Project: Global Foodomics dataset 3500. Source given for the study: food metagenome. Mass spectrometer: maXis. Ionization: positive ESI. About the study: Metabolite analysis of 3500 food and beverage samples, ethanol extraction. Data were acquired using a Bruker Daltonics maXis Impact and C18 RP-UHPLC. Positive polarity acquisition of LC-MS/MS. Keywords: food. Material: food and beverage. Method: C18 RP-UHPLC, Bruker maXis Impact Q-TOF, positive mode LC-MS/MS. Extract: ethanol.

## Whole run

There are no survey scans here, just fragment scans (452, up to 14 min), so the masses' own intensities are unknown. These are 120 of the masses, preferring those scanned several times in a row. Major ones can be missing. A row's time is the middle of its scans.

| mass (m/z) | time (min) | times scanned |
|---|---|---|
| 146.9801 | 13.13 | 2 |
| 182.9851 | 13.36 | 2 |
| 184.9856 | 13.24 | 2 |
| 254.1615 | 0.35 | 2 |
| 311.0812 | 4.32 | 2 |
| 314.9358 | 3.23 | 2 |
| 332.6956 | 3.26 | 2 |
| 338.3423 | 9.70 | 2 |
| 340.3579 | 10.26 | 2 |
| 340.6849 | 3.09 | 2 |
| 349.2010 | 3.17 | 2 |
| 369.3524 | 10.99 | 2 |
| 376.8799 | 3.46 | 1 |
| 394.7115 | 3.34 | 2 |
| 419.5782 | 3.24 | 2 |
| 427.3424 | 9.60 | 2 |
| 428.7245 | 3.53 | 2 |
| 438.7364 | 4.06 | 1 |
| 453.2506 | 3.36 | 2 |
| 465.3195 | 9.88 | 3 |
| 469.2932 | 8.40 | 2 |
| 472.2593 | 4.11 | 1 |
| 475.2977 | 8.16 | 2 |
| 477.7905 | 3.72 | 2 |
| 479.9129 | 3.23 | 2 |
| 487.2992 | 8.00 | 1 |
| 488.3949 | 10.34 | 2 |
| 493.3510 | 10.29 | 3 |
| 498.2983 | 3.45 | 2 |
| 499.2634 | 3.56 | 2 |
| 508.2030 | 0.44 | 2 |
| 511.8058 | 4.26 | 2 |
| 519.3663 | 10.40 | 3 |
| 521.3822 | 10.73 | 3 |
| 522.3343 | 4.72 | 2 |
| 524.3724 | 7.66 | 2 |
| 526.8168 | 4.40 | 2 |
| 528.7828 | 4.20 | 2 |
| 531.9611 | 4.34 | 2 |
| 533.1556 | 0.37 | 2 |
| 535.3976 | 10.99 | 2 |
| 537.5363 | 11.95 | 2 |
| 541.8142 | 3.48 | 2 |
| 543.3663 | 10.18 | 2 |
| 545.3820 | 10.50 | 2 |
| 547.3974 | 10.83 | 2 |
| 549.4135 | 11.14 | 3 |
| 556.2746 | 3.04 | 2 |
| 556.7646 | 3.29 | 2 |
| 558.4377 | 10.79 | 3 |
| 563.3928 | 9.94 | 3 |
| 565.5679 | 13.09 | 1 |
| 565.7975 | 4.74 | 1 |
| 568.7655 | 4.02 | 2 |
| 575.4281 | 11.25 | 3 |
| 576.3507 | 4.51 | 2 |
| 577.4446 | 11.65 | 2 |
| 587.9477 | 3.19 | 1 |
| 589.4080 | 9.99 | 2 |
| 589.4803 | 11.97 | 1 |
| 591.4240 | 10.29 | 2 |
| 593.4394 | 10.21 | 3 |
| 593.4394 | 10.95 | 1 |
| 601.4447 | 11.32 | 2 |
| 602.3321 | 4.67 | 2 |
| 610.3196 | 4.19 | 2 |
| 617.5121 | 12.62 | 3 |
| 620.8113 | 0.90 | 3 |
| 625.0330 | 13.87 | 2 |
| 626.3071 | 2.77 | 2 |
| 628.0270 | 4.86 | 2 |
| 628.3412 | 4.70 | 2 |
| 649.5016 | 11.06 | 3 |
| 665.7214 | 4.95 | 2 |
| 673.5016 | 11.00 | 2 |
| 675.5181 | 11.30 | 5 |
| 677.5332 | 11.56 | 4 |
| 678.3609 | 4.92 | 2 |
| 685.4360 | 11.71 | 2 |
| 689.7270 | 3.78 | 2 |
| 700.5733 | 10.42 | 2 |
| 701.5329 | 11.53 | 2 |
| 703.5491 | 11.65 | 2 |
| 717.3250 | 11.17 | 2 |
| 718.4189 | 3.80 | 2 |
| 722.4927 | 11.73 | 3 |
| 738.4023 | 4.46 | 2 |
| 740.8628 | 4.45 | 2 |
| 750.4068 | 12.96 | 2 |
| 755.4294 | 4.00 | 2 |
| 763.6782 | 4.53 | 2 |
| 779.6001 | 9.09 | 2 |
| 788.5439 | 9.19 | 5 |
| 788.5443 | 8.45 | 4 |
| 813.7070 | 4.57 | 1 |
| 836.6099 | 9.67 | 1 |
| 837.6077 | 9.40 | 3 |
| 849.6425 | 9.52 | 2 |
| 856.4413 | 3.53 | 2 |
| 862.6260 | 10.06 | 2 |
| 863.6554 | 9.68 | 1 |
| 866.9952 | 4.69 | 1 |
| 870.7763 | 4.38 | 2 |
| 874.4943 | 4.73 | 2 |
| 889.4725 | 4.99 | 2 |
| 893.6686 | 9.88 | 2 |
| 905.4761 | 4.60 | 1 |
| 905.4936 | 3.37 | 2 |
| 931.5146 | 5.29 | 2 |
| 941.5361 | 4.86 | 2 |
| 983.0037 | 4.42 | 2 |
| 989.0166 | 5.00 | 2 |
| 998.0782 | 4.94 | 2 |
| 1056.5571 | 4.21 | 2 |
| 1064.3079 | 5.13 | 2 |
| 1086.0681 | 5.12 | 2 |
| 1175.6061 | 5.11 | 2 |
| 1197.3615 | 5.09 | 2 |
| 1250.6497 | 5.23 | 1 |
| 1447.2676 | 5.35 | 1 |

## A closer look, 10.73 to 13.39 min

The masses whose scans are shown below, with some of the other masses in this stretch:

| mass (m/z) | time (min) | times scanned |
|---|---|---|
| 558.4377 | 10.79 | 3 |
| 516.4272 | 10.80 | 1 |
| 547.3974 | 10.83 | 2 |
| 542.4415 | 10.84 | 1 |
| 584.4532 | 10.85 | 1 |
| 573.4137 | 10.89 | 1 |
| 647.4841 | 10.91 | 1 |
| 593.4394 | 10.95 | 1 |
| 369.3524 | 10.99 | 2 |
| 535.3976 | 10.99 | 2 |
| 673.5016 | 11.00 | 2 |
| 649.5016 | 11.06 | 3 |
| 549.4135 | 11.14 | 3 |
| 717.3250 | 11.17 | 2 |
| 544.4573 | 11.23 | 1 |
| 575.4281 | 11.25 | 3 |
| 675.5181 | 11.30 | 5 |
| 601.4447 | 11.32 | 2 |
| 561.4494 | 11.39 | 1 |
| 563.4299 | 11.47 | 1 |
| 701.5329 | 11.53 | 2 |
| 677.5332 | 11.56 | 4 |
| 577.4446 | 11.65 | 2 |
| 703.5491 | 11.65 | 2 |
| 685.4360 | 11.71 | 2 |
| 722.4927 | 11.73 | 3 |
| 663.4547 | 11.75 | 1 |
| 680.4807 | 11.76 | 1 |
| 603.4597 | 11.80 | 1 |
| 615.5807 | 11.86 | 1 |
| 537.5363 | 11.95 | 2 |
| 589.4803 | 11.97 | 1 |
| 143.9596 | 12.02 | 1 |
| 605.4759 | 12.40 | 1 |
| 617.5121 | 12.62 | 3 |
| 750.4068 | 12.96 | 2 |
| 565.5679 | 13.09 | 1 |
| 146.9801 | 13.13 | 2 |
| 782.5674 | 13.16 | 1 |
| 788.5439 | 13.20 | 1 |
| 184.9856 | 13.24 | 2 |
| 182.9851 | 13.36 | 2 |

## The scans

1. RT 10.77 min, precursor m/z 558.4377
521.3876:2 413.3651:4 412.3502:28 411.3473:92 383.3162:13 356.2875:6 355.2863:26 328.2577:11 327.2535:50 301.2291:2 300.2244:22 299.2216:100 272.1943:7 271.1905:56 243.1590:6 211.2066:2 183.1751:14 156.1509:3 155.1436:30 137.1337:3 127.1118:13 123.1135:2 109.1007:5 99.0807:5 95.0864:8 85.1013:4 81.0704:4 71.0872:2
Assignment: Ion formula probably C31H60NO7+.

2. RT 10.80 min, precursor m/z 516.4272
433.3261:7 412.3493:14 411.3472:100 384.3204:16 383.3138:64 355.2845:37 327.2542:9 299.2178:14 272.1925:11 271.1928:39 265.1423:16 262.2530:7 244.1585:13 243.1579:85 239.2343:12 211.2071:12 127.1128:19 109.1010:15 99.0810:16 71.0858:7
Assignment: Ion formula C29H58NO6+; adduct and structure open. Another ion of the same compound would help confirm this.

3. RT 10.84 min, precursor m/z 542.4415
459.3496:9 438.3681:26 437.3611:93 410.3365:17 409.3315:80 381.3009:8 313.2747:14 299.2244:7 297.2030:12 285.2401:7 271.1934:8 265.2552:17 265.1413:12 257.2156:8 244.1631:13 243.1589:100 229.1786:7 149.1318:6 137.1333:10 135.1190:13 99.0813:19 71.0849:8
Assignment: Ion formula probably C31H60NO6+.

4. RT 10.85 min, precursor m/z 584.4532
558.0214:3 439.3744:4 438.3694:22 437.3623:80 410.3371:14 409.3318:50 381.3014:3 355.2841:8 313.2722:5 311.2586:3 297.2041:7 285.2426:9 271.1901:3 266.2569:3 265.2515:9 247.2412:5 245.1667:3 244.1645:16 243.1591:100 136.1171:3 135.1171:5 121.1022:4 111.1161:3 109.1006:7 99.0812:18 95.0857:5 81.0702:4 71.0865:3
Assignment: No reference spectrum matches. Formula: undetermined. Low-mass fragments fit 135.1171 C10H15+, 95.0857 C7H11+.

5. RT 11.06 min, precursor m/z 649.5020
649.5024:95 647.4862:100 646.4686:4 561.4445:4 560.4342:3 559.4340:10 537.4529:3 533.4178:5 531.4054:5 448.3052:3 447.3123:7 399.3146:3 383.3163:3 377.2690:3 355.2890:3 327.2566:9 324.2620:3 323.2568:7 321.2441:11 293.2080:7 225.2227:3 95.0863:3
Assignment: Ion formula probably C37H70NaO7+. Another ion of the same compound would help confirm this.

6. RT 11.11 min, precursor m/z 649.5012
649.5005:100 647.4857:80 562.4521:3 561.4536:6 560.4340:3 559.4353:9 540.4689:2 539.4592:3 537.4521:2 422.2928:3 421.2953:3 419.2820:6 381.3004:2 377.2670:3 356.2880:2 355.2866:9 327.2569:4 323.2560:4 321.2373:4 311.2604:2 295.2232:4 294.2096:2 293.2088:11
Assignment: Ion formula probably C37H70NaO7+. Another ion of the same compound would help confirm this.

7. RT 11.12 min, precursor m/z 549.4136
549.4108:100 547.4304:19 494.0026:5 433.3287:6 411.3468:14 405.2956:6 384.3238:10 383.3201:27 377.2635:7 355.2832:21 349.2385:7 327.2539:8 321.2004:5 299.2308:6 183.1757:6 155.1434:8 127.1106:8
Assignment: Ion formula C31H58NaO6+; adduct and structure open. This scan alone may not settle the call.

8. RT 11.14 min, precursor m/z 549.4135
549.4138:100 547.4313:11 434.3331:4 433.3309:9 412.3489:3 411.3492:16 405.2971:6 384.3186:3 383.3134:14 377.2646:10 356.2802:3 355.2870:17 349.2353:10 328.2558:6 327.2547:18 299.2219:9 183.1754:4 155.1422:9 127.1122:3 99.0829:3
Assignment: Ion formula C31H58NaO6+; adduct and structure open.

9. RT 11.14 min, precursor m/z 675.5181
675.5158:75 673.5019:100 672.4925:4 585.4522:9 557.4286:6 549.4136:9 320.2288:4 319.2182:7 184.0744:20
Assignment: Ion formula probably C39H72NaO7+. Another ion of the same compound would help confirm this.

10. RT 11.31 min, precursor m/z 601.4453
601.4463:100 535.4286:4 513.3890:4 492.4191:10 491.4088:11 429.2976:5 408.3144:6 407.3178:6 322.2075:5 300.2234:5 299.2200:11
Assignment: Ion formula probably C35H62NaO6+.

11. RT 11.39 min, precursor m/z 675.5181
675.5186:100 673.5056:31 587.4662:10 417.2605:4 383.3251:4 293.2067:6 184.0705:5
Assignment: Ion formula probably C39H72NaO7+. This scan alone may not settle the call.

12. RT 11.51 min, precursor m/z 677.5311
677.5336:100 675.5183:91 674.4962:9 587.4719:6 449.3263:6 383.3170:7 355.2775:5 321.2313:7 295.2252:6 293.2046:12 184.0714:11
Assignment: Ion formula probably C39H74NaO7+.

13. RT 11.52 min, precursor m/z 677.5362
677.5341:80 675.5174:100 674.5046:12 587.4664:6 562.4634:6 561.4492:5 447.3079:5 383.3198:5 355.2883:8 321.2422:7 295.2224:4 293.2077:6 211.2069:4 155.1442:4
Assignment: Ion formula probably C39H74NaO7+.

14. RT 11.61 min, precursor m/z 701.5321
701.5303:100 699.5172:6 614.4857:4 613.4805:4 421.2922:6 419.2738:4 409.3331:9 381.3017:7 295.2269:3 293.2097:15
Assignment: Ion formula probably C41H74NaO7+.

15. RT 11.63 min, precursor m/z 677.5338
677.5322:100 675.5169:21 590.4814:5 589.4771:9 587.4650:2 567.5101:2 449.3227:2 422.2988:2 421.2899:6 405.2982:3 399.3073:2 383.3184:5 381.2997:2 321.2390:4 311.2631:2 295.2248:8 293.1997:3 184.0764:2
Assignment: Ion formula probably C39H74NaO7+. Another ion of the same compound would help confirm this.

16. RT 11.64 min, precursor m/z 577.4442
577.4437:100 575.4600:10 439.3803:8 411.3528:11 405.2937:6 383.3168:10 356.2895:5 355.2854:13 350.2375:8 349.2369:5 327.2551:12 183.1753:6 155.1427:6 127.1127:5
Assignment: Likely formula C33H62O6 ([M+Na]+, ion C33H62NaO6+).

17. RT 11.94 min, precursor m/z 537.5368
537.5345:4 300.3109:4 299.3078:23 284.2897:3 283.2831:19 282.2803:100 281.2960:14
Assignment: Tentatively N-[2-(hexadecanoylamino)ethyl]hexadecanamide, CCCCCCCCCCCCCCCC(=O)NCCNC(=O)CCCCCCCCCCCCCCC or a related isomer (C34H68N2O2, [M+H]+). Confidence 0.66. Class: Fatty Acyls. This scan alone may not settle the call.

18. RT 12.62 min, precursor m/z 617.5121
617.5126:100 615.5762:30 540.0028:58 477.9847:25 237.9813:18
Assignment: Likely inorganic or metal-containing ion. Confidence 0.65.

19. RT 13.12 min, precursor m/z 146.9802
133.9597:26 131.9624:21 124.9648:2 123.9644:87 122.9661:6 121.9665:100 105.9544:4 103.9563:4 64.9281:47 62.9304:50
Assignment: Likely inorganic or metal-containing ion. Confidence 0.80.

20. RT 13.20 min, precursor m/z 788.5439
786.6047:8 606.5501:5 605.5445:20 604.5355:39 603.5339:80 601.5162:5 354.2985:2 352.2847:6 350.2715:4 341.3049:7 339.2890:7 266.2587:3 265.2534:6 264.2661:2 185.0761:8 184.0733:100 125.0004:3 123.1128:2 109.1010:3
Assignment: Level 3: PS 36:2 | C42H78NO10P | [M+H]+. Only the total of carbons and double bonds is known.

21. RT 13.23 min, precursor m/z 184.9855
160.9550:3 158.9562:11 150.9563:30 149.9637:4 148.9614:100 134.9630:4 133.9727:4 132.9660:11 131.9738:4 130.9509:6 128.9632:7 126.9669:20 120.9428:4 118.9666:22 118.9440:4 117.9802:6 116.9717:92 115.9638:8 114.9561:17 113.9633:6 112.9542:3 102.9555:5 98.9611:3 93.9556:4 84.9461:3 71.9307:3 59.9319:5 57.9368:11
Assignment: Likely inorganic or metal-containing ion. Confidence 0.80.

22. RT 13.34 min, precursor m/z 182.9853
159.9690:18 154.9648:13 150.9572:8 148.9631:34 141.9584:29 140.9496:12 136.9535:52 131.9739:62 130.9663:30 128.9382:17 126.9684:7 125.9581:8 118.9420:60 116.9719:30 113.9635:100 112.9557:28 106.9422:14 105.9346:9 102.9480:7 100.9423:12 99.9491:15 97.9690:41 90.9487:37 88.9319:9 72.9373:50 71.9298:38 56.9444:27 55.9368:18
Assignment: Likely inorganic or metal-containing ion. Confidence 0.80.

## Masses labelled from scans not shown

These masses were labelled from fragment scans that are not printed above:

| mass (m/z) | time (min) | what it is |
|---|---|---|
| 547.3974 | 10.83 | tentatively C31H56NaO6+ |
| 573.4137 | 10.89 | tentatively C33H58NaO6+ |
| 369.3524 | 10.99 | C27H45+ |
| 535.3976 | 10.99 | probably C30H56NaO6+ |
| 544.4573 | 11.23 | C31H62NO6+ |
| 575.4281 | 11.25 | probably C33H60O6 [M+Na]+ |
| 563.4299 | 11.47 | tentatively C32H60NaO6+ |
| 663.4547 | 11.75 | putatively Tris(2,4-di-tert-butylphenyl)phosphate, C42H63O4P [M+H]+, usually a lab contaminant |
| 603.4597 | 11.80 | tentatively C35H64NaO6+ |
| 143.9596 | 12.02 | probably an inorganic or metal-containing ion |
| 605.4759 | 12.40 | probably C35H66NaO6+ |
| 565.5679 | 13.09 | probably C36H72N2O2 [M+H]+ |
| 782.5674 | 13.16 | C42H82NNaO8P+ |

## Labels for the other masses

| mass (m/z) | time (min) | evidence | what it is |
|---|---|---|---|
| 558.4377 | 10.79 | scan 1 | tentatively C31H60NO7+ |
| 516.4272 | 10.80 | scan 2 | probably C29H58NO6+ |
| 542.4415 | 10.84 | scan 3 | tentatively C31H60NO6+ |
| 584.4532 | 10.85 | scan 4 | unknown |
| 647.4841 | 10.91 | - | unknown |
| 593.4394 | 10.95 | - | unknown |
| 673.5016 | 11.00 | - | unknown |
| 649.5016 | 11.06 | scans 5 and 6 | tentatively C37H70NaO7+ |
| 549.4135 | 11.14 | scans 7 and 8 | probably C31H58NaO6+ |
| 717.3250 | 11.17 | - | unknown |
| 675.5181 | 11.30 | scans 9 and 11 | tentatively C39H72NaO7+ |
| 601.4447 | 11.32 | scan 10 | tentatively C35H62NaO6+ |
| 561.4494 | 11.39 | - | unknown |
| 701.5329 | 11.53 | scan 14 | tentatively C41H74NaO7+ |
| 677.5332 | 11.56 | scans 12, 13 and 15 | tentatively C39H74NaO7+ |
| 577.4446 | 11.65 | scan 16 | probably C33H62O6 [M+Na]+ |
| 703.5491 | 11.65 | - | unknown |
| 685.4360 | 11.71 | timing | probably [M+Na]+ of the molecule that gives 663.4547 (putatively Tris(2,4-di-tert-butylphenyl)phosphate), usually a lab contaminant |
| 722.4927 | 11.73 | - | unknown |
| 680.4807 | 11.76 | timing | probably [M+NH4]+ of the molecule that gives 663.4547 (putatively Tris(2,4-di-tert-butylphenyl)phosphate), usually a lab contaminant |
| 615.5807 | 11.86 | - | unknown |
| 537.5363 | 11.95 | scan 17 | tentatively N-[2-(hexadecanoylamino)ethyl]hexadecanamide or an isomer, C34H68N2O2 [M+H]+, usually a lab contaminant |
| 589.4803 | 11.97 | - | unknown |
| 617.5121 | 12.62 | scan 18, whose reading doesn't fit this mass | unknown |
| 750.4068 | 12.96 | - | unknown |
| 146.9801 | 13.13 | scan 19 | probably an inorganic or metal-containing ion |
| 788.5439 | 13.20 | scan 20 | PS 36:2, C42H78NO10P [M+H]+ |
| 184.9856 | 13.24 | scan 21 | probably an inorganic or metal-containing ion |
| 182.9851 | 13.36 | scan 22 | probably an inorganic or metal-containing ion |

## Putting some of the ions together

- At 11.75 min, 3 masses probably come from one molecule, putatively Tris(2,4-di-tert-butylphenyl)phosphate (C42H63O4P), usually a lab contaminant: 663.4547 [M+H]+, 685.4360 [M+Na]+ and 680.4807 [M+NH4]+.